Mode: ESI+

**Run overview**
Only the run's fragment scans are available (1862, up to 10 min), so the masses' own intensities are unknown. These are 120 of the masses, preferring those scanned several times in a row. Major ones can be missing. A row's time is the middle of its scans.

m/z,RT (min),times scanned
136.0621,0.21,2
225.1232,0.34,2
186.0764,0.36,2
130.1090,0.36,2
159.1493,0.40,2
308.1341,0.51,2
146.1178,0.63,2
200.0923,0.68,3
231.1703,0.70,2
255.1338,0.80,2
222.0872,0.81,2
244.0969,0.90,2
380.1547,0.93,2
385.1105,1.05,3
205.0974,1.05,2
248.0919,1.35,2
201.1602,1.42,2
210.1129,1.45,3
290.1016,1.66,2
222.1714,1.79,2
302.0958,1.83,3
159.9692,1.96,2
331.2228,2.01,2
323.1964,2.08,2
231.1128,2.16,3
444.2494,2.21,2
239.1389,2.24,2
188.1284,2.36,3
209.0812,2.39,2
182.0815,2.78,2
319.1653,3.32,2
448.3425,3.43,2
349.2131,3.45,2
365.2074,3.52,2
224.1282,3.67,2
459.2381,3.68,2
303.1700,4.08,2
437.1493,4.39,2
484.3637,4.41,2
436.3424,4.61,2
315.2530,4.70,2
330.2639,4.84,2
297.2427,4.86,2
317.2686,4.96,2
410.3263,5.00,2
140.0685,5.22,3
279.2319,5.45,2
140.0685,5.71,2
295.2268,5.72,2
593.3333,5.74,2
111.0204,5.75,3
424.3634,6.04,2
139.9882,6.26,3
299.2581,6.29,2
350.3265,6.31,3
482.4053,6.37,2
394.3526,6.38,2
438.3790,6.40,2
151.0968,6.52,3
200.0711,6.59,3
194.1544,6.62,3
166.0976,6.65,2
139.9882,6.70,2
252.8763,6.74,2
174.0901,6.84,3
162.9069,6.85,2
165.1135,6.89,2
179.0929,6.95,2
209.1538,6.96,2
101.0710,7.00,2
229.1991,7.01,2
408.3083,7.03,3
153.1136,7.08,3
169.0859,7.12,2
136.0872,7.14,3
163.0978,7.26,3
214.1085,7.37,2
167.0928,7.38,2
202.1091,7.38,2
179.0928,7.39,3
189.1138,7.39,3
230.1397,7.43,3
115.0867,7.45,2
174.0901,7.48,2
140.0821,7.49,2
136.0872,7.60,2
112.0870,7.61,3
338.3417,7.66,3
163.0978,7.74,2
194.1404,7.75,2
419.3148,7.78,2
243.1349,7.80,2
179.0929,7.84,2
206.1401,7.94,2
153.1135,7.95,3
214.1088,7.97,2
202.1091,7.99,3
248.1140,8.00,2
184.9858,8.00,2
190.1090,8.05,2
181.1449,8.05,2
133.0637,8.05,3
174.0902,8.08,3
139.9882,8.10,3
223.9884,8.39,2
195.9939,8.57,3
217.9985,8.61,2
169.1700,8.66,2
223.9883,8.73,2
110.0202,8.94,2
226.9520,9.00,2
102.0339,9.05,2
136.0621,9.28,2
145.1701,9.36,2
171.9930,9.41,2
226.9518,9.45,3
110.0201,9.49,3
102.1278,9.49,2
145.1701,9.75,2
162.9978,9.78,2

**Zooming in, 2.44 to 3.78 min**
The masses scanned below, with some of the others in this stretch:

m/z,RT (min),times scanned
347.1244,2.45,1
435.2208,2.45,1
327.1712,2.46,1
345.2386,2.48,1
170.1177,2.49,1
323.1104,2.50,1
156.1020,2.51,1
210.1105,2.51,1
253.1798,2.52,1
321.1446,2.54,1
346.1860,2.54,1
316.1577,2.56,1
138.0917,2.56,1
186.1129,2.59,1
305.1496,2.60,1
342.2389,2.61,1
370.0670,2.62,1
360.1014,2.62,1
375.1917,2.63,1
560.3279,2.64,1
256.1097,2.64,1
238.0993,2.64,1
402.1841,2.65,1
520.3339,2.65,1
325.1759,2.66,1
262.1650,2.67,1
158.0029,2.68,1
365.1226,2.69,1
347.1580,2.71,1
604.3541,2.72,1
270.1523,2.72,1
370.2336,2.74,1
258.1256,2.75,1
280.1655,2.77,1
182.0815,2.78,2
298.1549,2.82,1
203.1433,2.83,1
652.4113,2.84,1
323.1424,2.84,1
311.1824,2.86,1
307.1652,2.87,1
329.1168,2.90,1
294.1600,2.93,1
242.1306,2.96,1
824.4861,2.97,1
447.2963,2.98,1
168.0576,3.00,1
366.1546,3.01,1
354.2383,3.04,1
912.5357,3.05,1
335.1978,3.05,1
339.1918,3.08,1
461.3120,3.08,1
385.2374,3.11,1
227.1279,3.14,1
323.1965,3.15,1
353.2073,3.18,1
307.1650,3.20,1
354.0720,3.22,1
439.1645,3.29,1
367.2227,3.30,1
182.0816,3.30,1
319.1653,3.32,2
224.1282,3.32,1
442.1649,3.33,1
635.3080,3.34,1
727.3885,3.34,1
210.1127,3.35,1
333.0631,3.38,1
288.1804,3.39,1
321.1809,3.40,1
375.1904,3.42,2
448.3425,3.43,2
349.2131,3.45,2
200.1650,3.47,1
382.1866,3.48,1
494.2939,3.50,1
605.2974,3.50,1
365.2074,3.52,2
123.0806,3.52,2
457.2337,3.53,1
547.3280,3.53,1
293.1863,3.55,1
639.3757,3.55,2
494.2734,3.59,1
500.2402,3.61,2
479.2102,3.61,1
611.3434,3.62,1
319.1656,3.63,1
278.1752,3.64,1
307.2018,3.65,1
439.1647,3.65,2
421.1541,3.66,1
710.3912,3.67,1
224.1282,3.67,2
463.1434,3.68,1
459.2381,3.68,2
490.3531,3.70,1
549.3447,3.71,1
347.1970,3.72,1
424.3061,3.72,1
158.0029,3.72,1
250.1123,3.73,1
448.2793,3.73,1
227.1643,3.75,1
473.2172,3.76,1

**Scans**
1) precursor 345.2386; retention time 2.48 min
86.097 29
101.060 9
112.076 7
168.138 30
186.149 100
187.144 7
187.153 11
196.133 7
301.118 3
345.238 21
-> C17H33N2O5+; most likely C17H32N2O5 as [M+H]+. No structure assigned. Class: Carboxylic acids and derivatives.
Peak formulas, by exact mass: 345.238 C17H33N2O5+ (precursor); 196.133 C11H18NO2+; 187.144 C9H19N2O2+; 186.149 C10H20NO2+; 168.138 C10H18NO+; 112.076 C6H10NO+; 101.060 C5H9O2+; 86.097 C5H12N+

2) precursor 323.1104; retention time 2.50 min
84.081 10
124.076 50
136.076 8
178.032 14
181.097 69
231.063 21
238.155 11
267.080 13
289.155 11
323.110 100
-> By mass alone: 136.076 C8H10NO+, 124.076 C7H10NO+, 84.081 C5H10N+. No confident formula. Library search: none.

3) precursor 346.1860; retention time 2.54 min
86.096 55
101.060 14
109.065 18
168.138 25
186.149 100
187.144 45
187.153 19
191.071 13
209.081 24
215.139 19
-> Best ion formula, uncertain: C16H28NO7+.
Peak formulas, by exact mass: 186.149 C10H20NO2+; 168.138 C10H18NO+; 109.065 C7H9O+; 101.060 C5H9O2+; 86.096 C5H12N+

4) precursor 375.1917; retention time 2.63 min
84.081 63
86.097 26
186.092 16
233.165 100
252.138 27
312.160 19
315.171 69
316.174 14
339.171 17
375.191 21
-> C20H27N2O5+ fits the precursor's mass; [M+H]+ of C20H26N2O5. Structure not assigned.
Peak formulas, by exact mass: 375.191 C20H27N2O5+ (precursor); 339.171 C20H23N2O3+ loss of 2 H2O; 315.171 C18H23N2O3+ loss of C2H4O2; 312.160 C19H22NO3+ loss of CH5NO2; 252.138 C17H18NO+; 233.165 C14H21N2O+; 186.092 C12H12NO+; 86.097 C5H12N+; 84.081 C5H10N+

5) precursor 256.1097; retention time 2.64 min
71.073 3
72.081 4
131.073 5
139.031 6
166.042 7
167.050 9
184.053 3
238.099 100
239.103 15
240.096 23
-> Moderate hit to Radafaxine, CC1NC(C)(C)COC1(O)c1cccc(Cl)c1; C13H18ClNO2 as [M+H]+. The formula is firmer than the structure. Alternative with the same formula: hydroxybupropion (CC(NC(C)(C)CO)C(=O)c1cccc(Cl)c1). Class: Oxazinanes.
Peak formulas, by exact mass: 238.099 C13H17ClNO+ loss of H2O; 184.053 C9H11ClNO+ loss of C4H8O; 166.042 C9H9ClN+ loss of C4H10O2; 139.031 C8H8Cl+; 72.081 C4H10N+

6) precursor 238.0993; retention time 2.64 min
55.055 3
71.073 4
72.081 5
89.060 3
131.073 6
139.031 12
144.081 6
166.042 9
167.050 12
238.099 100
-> Comes out with scan 5, and together they fit one molecule, C13H18ClNO2, as [M+H]+ there and [M+H-H2O]+ here. Tentatively Radafaxine, CC1NC(C)(C)COC1(O)c1cccc(Cl)c1 (C13H18ClNO2, [M+H-H2O]+). Class: Oxazinanes.
Peak formulas, by exact mass: 238.099 C13H17ClNO+ (precursor); 167.050 C9H10ClN+•; 166.042 C9H9ClN+ loss of C4H8O; 144.081 C10H10N+ loss of C3H7ClO; 139.031 C8H8Cl+ loss of C5H9NO; 131.073 C9H9N+•; 72.081 C4H10N+; 55.055 C4H7+
Structure candidates for C13H18ClNO2 [M+H-H2O]+, most likely first: 0.64 Radafaxine, CC1NC(C)(C)COC1(O)c1cccc(Cl)c1; 0.23 hydroxybupropion, CC(NC(C)(C)CO)C(=O)c1cccc(Cl)c1; 0.13 something else

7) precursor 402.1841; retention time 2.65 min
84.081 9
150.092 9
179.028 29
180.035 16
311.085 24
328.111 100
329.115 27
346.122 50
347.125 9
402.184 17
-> Mass differences fit C4H8 to 346.122. By mass alone: 150.092 C9H12NO+, 84.081 C5H10N+. Ranked ion formulas (unconfirmed): C21H28N3O3S+, score 0.17. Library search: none.

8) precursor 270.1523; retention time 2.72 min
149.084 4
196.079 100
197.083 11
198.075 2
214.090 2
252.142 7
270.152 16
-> C14H24NO2S+; most likely C14H23NO2S as [M+H]+. No structure assigned.
Peak formulas, by exact mass: 270.152 C14H24NO2S+ (precursor); 252.142 C14H22NOS+ loss of H2O; 196.079 C10H14NOS+ loss of C4H10O
Structure candidates for C14H23NO2S [M+H]+, most likely first: 0.13 CSc1cc(C(O)C(C)NC(C)(C)C)ccc1O (in silico); 0.87 something else

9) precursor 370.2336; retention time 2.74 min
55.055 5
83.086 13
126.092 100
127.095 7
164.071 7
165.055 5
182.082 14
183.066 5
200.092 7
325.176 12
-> Best ion formula, uncertain: C18H32N3O5+. Another ion of the same compound would help confirm this.
Peak formulas, by exact mass: 325.176 C16H25N2O5+ loss of C2H7N; 200.092 C9H14NO4+; 183.066 C9H11O4+; 182.082 C9H12NO3+; 165.055 C9H9O3+; 164.071 C9H10NO2+; 126.092 C7H12NO+; 83.086 C6H11+; 55.055 C4H7+

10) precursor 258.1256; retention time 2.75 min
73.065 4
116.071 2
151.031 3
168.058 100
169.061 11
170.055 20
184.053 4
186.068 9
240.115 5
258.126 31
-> C13H21ClNO2+; most likely C13H20ClNO2 as [M+H]+. No structure assigned. Class: Benzene and substituted derivatives.
Peak formulas, by exact mass: 258.126 C13H21ClNO2+ (precursor); 240.115 C13H19ClNO+ loss of H2O; 186.068 C9H13ClNO+ loss of C4H8O; 168.058 C9H11ClN+ loss of C4H10O2; 73.065 C4H9O+
Structure candidates for C13H20ClNO2 [M+H]+, most likely first: 0.25 CC(NC(C)(C)CO)C(O)c1ccc(Cl)cc1; 0.14 CC(NC(C)(C)CO)C(O)c1cccc(Cl)c1; 0.61 something else

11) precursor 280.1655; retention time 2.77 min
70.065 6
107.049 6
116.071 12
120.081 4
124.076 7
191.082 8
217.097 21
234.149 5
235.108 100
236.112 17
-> The ion is C14H22N3O3+.
Peak formulas, by exact mass: 235.108 C12H15N2O3+ loss of C2H7N; 217.097 C12H13N2O2+; 191.082 C10H11N2O2+ loss of C4H11NO; 124.076 C7H10NO+; 120.081 C8H10N+; 116.071 C5H10NO2+; 107.049 C7H7O+; 70.065 C4H8N+

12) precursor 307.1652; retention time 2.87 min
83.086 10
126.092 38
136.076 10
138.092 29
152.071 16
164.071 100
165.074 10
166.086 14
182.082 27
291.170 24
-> Best ion formula, uncertain: C16H23N2O4+.
Peak formulas, by exact mass: 182.082 C9H12NO3+; 166.086 C9H12NO2+; 164.071 C9H10NO2+; 152.071 C8H10NO2+; 138.092 C8H12NO+; 136.076 C8H10NO+; 126.092 C7H12NO+; 83.086 C6H11+

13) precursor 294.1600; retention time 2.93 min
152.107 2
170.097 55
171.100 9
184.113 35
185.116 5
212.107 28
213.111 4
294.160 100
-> Putatively ondansetron (C18H19N3O, [M+H]+): Cc1nccn1CC1CCc2c(c3ccccc3n2C)C1=O Isomers are not excluded. Compound class: Indoles and derivatives.
Peak formulas, by exact mass: 294.160 C18H20N3O+ (precursor); 212.107 C14H14NO+ from *CC1CCc2c(c3ccccc3n2C)C1=O; 184.113 C13H14N+; 170.097 C12H12N+

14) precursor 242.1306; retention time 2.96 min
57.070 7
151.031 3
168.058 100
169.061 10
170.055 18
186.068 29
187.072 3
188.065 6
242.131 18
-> [M+H]+ of C13H20ClNO: threo-Dihydrobupropion, CC(NC(C)(C)C)C(O)c1cccc(Cl)c1. Class: Benzene and substituted derivatives.
Peak formulas, by exact mass: 242.131 C13H21ClNO+ (precursor); 186.068 C9H13ClNO+ from *NC(C)C(O)c1cccc(Cl)c1; 168.058 C9H11ClN+ loss of C4H10O; 57.070 C4H9+ from *C(C)(C)C
Structure candidates for C13H20ClNO [M+H]+, most likely first: 0.96 threo-Dihydrobupropion, CC(NC(C)(C)C)C(O)c1cccc(Cl)c1; 0.04 something else

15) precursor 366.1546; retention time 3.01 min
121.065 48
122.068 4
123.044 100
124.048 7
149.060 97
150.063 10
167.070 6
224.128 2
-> C18H24NO7+; most likely C18H20O7 as [M+NH4]+. No structure assigned.
Peak formulas, by exact mass: 167.070 C9H11O3+; 149.060 C9H9O2+; 123.044 C7H7O2+; 121.065 C8H9O+

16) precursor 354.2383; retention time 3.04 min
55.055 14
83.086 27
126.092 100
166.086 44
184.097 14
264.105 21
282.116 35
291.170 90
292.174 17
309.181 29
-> The ion is C18H32N3O4+.
Peak formulas, by exact mass: 309.181 C16H25N2O4+ loss of C2H7N; 291.170 C16H23N2O3+; 184.097 C9H14NO3+; 166.086 C9H12NO2+; 126.092 C7H12NO+; 83.086 C6H11+; 55.055 C4H7+

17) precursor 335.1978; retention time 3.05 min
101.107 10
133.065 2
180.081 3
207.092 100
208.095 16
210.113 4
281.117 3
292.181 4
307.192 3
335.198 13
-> C19H23N6+; most likely C19H22N6 as [M+H]+. No structure assigned. Class: Benzene and substituted derivatives.
Peak formulas, by exact mass: 335.198 C19H23N6+ (precursor); 207.092 C14H11N2+; 101.107 C5H13N2+
Structure candidates for C19H22N6 [M+H]+, most likely first: 0.29 CCCCC(N)=NCc1ccc(-c2ccccc2-c2nn[nH]n2)cc1; 0.17 CN1CCN(Cc2ccc(-c3ccccc3-c3nn[nH]n3)cc2)CC1; 0.54 something else

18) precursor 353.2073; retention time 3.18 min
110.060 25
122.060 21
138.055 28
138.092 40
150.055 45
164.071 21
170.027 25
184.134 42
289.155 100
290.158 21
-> Best ion formula, uncertain: C18H29N2O5+.
Peak formulas, by exact mass: 289.155 C16H21N2O3+; 184.134 C10H18NO2+; 164.071 C9H10NO2+; 150.055 C8H8NO2+; 138.092 C8H12NO+; 138.055 C7H8NO2+; 122.060 C7H8NO+; 110.060 C6H8NO+

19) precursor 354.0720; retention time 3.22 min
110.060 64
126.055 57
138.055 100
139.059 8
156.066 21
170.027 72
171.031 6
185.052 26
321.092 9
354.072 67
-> Level 3: C15H13F2N3O3S | [M+H]+ | 4'-O-Demethyl pantoprazole sulfide or isomer | COc1c(CSc2nc3ccc(OC(F)F)cc3[nH]2)[nH]ccc1=O.
Peak formulas, by exact mass: 354.072 C15H14F2N3O3S+ (precursor); 185.052 C8H7F2N2O+; 170.027 C7H8NO2S+; 126.055 C6H8NO2+; 110.060 C6H8NO+

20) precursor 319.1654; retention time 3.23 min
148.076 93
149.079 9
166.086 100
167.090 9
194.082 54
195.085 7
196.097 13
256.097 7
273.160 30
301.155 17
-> C17H23N2O4+; most likely C17H22N2O4 as [M+H]+. No structure assigned.
Peak formulas, by exact mass: 301.155 C17H21N2O3+ loss of H2O; 273.160 C16H21N2O2+ loss of CH2O2; 256.097 C15H14NO3+; 196.097 C10H14NO3+; 194.082 C10H12NO3+; 166.086 C9H12NO2+; 148.076 C9H10NO+

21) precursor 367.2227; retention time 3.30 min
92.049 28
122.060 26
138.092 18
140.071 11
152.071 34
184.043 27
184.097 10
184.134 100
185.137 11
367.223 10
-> C19H31N2O5+; most likely C19H30N2O5 as [M+H]+. No structure assigned. Class: Pyridines and derivatives.
Peak formulas, by exact mass: 367.223 C19H31N2O5+ (precursor); 184.134 C10H18NO2+; 184.097 C9H14NO3+; 152.071 C8H10NO2+; 140.071 C7H10NO2+; 138.092 C8H12NO+; 122.060 C7H8NO+; 92.049 C6H6N+

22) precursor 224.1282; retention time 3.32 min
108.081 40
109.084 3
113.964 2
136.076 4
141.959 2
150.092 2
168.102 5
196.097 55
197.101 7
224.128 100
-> Best ion formula, uncertain: C12H18NO3+.
Peak formulas, by exact mass: 224.128 C12H18NO3+ (precursor); 196.097 C10H14NO3+ loss of C2H4; 168.102 C9H14NO2+ loss of C3H4O; 136.076 C8H10NO+ loss of C4H8O2; 108.081 C7H10N+

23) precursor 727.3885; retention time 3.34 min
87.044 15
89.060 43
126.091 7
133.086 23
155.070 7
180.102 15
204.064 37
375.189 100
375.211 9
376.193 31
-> By mass alone: 155.070 C8H11O3+, 133.086 C6H13O3+, 126.091 C7H12NO+, 89.060 C4H9O2+, 87.044 C4H7O2+. No confident formula. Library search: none.

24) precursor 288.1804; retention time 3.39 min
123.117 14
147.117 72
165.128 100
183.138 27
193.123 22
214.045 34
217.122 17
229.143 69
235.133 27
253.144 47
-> C14H26NO5+; most likely C14H22O5 as [M+NH4]+. No structure assigned.
Peak formulas, by exact mass: 253.144 C14H21O4+ loss of H2O + NH3; 235.133 C14H19O3+ loss of 2 H2O + NH3; 229.143 C12H21O4+ loss of C2H5NO; 217.122 C14H17O2+; 193.123 C12H17O2+; 183.138 C11H19O2+; 165.128 C11H17O+; 147.117 C11H15+; 123.117 C9H15+

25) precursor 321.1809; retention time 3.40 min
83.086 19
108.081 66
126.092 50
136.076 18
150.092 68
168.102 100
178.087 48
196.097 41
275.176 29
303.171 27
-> C17H25N2O4+; most likely C17H24N2O4 as [M+H]+. No structure assigned.
Peak formulas, by exact mass: 303.171 C17H23N2O3+ loss of H2O; 275.176 C16H23N2O2+ loss of CH2O2; 196.097 C10H14NO3+; 178.087 C10H12NO2+; 168.102 C9H14NO2+; 150.092 C9H12NO+; 136.076 C8H10NO+; 126.092 C7H12NO+; 108.081 C7H10N+; 83.086 C6H11+

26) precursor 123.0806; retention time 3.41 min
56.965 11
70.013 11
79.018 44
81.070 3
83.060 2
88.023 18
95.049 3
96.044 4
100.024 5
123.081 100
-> C8H11O+; most likely C8H10O as [M+H]+. No structure assigned.
Peak formulas, by exact mass: 123.081 C8H11O+ (precursor); 95.049 C6H7O+ loss of C2H4; 81.070 C6H9+ loss of C2H2O; 79.018 C5H3O+ loss of C3H8

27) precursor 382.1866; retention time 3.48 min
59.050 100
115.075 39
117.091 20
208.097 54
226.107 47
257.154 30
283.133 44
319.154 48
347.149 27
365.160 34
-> The ion is C19H28NO7+.
Peak formulas, by exact mass: 365.160 C19H25O7+ loss of NH3; 347.149 C19H23O6+ loss of H2O + NH3; 319.154 C18H23O5+ loss of CH5NO2; 283.133 C18H19O3+; 257.154 C17H21O2+; 226.107 C11H16NO4+; 208.097 C11H14NO3+; 117.091 C6H13O2+; 115.075 C6H11O2+; 59.050 C3H7O+

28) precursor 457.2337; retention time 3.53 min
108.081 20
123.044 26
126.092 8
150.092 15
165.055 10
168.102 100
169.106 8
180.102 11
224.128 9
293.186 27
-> Ranked ion formulas (unconfirmed): C25H33N2O6+, score 0.70. Under C25H33N2O6+: assigned product ions: 293.186 C16H25N2O3+, 224.128 C12H18NO3+, 180.102 C10H14NO2+, 168.102 C9H14NO2+, 165.055 C9H9O3+, 150.092 C9H12NO+, 126.092 C7H12NO+, 123.044 C7H7O2+, 108.081 C7H10N+. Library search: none.

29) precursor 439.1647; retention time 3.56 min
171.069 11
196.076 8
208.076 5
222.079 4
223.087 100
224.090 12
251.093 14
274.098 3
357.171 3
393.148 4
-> C22H24ClN6O2+; most likely C22H23ClN6O2 as [M+H]+. No structure assigned.
Peak formulas, by exact mass: 251.093 C14H11N4O+; 223.087 C14H11N2O+; 208.076 C14H10NO+; 196.076 C13H10NO+; 171.069 C8H12ClN2+

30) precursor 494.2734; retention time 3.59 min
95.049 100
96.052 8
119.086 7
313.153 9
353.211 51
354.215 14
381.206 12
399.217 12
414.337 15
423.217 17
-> By mass alone: 119.086 C9H11+, 95.049 C6H7O+. No confident formula. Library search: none.

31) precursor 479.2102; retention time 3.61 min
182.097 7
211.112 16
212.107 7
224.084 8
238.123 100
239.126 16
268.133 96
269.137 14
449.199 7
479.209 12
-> C28H32ClN2O3+; most likely C28H31ClN2O3 as [M+H]+. No structure assigned. Class: Benzene and substituted derivatives.
Peak formulas, by exact mass: 479.209 C28H32ClN2O3+ (precursor); 449.199 C27H30ClN2O2+ loss of CH2O; 268.133 C17H18NO2+; 238.123 C16H16NO+; 224.084 C12H15ClNO+; 212.107 C14H14NO+; 211.112 C15H15O+; 182.097 C13H12N+

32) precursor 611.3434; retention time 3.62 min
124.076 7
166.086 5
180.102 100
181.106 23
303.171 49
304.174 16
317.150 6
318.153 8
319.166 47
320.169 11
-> The ion is C33H47N4O7+. Class: Tetrapyrroles and derivatives.
Peak formulas, by exact mass: 319.166 C17H23N2O4+; 317.150 C17H21N2O4+; 303.171 C17H23N2O3+; 180.102 C10H14NO2+; 166.086 C9H12NO2+; 124.076 C7H10NO+

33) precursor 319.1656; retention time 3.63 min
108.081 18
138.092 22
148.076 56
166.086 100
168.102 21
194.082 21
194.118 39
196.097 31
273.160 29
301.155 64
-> The ion is C17H23N2O4+.
Peak formulas, by exact mass: 301.155 C17H21N2O3+ loss of H2O; 273.160 C16H21N2O2+ loss of CH2O2; 196.097 C10H14NO3+; 194.118 C11H16NO2+; 194.082 C10H12NO3+; 168.102 C9H14NO2+; 166.086 C9H12NO2+; 148.076 C9H10NO+; 138.092 C8H12NO+; 108.081 C7H10N+

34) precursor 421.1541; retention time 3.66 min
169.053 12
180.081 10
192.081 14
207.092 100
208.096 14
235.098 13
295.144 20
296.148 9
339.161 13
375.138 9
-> Appears at about the same time as scan 29, and the two masses fit one molecule, C22H23ClN6O2, as [M+H]+ there and [M+H-H2O]+ here. Going by this scan only: [M+H]+ of C22H21ClN6O. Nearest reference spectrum Losartan Carboxaldehyde, CCCCc1nc(Cl)c(C=O)n1Cc1ccc(-c2ccccc2-c2nn[nH]n2)cc1; the fit is partial, so an isomer is as likely. Belongs to Organoheterocyclic compounds / Azoles.
Peak formulas, by exact mass: 339.161 C22H19N4+ loss of H3ClN2O; 235.098 C14H11N4+; 207.092 C14H11N2+; 192.081 C14H10N+; 180.081 C13H10N+; 169.053 C8H10ClN2+

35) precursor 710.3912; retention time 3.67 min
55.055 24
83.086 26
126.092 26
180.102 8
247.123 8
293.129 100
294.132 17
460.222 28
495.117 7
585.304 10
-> By mass alone: 126.092 C7H12NO+, 83.086 C6H11+, 55.055 C4H7+. No confident formula. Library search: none.

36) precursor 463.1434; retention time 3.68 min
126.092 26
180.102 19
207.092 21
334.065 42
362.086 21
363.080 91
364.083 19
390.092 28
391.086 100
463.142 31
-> By mass alone: 126.092 C7H12NO+. No confident formula. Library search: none.

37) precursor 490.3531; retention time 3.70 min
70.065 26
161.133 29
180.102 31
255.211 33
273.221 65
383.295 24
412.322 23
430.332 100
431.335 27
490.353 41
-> C29H48NO5+; most likely C29H47NO5 as [M+H]+. No structure assigned. Class: Steroids and steroid derivatives.
Peak formulas, by exact mass: 490.353 C29H48NO5+ (precursor); 430.332 C27H44NO3+ loss of C2H4O2; 412.322 C27H42NO2+ loss of C2H6O3; 383.295 C26H39O2+; 273.221 C19H29O+; 255.211 C19H27+; 180.102 C10H14NO2+; 161.133 C12H17+; 70.065 C4H8N+
Structure candidates for C29H47NO5 [M+H]+, most likely first: 0.15 CC(=O)OC1CC(CO)CNC12OC1CC3C4CCC5CC(O)CCC5(C)C4CCC3(C)C1C2C (in silico); 0.03 CC(=O)OC1CCC2(C)C(CCC3C2CCC2(C)C3CC3OC4(NCC(CO)CC4O)C(C)C32)C1 (in silico); 0.82 something else

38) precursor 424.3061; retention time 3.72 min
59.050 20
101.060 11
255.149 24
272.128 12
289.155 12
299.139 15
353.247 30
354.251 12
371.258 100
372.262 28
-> C24H42NO5+; most likely C24H38O5 as [M+NH4]+. No structure assigned. Class: Steroids and steroid derivatives.
Peak formulas, by exact mass: 371.258 C24H35O3+ loss of 2 H2O + NH3; 353.247 C24H33O2+; 101.060 C5H9O2+; 59.050 C3H7O+
Structure candidates for C24H38O5 [M+NH4]+, most likely first: 0.26 3-alpha-7-beta-12-keto, CC(CCC(=O)O)C1CCC2C3C(O)CC4CC(O)CCC4(C)C3CC(=O)C12C; 0.20 7-Ketodeoxycholic acid, CC(CCC(=O)O)C1CCC2C3C(=O)CC4CC(O)CCC4(C)C3CC(O)C12C; 0.06 CC(CCC(=O)O)C1CCC2C(CC=O)C(C3(C)CCC(O)CC3=O)CCC12C; 0.48 something else

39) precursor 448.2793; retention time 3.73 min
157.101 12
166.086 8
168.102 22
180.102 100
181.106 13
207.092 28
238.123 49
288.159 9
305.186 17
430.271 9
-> By mass alone: 168.102 C9H14NO2+, 166.086 C9H12NO2+, 157.101 C12H13+. No confident formula. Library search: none.

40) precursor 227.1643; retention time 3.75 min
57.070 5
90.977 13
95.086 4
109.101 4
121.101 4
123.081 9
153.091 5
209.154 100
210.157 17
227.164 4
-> The ion is C13H23O3+.
Peak formulas, by exact mass: 227.164 C13H23O3+ (precursor); 209.154 C13H21O2+ loss of H2O; 153.091 C9H13O2+ loss of C4H10O; 123.081 C8H11O+; 121.101 C9H13+; 109.101 C8H13+; 95.086 C7H11+; 57.070 C4H9+

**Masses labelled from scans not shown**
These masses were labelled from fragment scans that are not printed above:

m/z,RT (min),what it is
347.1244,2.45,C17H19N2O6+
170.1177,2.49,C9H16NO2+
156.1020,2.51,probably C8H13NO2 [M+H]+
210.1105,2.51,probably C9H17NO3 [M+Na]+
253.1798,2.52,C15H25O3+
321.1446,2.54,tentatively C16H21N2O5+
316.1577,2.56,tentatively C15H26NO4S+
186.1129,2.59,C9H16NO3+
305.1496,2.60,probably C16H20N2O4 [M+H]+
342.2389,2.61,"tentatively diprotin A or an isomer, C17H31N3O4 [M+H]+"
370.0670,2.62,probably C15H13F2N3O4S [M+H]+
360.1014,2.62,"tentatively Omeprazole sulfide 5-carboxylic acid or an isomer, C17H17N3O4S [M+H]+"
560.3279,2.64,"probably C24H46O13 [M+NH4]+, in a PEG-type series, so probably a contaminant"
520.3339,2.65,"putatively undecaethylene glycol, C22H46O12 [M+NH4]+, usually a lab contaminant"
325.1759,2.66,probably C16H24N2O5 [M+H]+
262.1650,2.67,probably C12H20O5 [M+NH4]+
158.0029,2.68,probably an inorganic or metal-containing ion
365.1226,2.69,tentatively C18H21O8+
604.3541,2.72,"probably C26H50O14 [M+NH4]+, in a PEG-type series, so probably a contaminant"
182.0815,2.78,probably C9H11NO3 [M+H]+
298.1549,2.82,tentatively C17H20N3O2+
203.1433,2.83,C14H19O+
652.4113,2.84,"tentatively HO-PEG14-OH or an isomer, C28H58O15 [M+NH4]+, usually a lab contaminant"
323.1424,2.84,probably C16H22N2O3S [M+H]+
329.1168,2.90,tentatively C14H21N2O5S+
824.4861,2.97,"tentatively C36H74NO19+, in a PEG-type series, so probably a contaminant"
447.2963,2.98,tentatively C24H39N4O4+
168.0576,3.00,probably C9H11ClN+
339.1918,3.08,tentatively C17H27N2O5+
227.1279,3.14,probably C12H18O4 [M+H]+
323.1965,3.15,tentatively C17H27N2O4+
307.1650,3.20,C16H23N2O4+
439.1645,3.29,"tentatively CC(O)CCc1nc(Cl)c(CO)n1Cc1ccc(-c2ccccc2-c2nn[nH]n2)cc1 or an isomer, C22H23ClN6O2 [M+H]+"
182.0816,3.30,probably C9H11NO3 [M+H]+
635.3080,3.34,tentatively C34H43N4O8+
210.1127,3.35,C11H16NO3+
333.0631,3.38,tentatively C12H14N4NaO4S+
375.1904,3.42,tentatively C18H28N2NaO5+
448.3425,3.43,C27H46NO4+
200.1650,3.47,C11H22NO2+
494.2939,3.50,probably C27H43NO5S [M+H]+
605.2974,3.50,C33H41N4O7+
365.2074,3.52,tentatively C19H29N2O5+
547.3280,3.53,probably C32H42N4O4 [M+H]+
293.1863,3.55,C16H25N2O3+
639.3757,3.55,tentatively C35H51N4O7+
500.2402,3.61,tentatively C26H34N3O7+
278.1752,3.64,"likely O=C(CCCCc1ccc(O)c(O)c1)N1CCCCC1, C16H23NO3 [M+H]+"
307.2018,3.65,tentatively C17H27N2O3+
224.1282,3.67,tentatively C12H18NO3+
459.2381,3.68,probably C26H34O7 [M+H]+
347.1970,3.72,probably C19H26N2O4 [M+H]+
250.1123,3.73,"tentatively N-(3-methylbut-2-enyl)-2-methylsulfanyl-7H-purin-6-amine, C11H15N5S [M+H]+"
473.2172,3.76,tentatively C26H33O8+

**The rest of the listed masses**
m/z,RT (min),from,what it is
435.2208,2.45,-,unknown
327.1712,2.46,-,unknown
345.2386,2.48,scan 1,probably C17H32N2O5 [M+H]+
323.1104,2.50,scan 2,unknown
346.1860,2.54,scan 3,tentatively C16H28NO7+
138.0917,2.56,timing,probably [M+H-H2O]+ of the molecule that gives 156.1020 (C8H13NO2)
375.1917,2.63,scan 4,probably C20H26N2O5 [M+H]+
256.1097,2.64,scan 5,"tentatively Radafaxine or an isomer, C13H18ClNO2 [M+H]+"
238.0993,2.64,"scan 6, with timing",probably [M+H-H2O]+ of the molecule that gives 256.1097 (tentatively Radafaxine or an isomer)
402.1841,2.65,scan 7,unknown
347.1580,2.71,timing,probably [M+Na]+ of the molecule that gives 325.1759 (C16H24N2O5)
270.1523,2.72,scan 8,probably C14H23NO2S [M+H]+
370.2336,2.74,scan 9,tentatively C18H32N3O5+
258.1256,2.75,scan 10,probably C13H20ClNO2 [M+H]+
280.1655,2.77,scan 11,C14H22N3O3+
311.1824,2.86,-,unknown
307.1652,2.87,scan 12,tentatively C16H23N2O4+
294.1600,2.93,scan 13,"putatively ondansetron, C18H19N3O [M+H]+"
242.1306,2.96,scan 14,"threo-Dihydrobupropion, C13H20ClNO [M+H]+"
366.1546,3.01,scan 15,probably C18H20O7 [M+NH4]+
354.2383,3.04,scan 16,C18H32N3O4+
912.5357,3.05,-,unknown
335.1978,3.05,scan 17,probably C19H22N6 [M+H]+
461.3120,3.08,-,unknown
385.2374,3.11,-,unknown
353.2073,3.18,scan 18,tentatively C18H29N2O5+
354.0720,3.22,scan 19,"tentatively 4'-O-Demethyl pantoprazole sulfide or an isomer, C15H13F2N3O3S [M+H]+"
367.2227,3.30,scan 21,probably C19H30N2O5 [M+H]+
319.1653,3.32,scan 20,probably C17H22N2O4 [M+H]+
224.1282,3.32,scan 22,tentatively C12H18NO3+
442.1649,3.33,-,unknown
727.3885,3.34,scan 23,unknown
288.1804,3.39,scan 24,probably C14H22O5 [M+NH4]+
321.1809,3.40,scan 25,probably C17H24N2O4 [M+H]+
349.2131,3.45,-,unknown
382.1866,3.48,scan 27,C19H28NO7+
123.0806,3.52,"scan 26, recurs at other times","probably C8H10O [M+H]+ (perhaps background, or a peak's tail)"
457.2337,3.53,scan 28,unknown
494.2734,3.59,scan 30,unknown
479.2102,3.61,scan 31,probably C28H31ClN2O3 [M+H]+
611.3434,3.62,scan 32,C33H47N4O7+
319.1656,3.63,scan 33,C17H23N2O4+
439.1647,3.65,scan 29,probably C22H23ClN6O2 [M+H]+
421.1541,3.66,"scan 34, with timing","tentatively Losartan Carboxaldehyde or an isomer, C22H21ClN6O [M+H]+, though it may just be [M+H-H2O]+ of the molecule that gives 439.1647 (C22H23ClN6O2)"
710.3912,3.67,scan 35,unknown
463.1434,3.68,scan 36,unknown
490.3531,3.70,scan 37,probably C29H47NO5 [M+H]+
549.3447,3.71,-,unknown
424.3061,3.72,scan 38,probably C24H38O5 [M+NH4]+
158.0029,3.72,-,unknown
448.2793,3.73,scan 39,unknown
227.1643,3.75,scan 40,C13H23O3+

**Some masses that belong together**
- At 2.51 min, 2 masses probably come from one molecule, C8H13NO2: 156.1020 [M+H]+ and 138.0917 [M+H-H2O]+.
- At 2.64 min, 2 masses probably come from one molecule, tentatively Radafaxine or an isomer (C13H18ClNO2): 256.1097 [M+H]+ and 238.0993 [M+H-H2O]+.
- At 2.66 min, 2 masses probably come from one molecule, C16H24N2O5: 325.1759 [M+H]+ and 347.1580 [M+Na]+.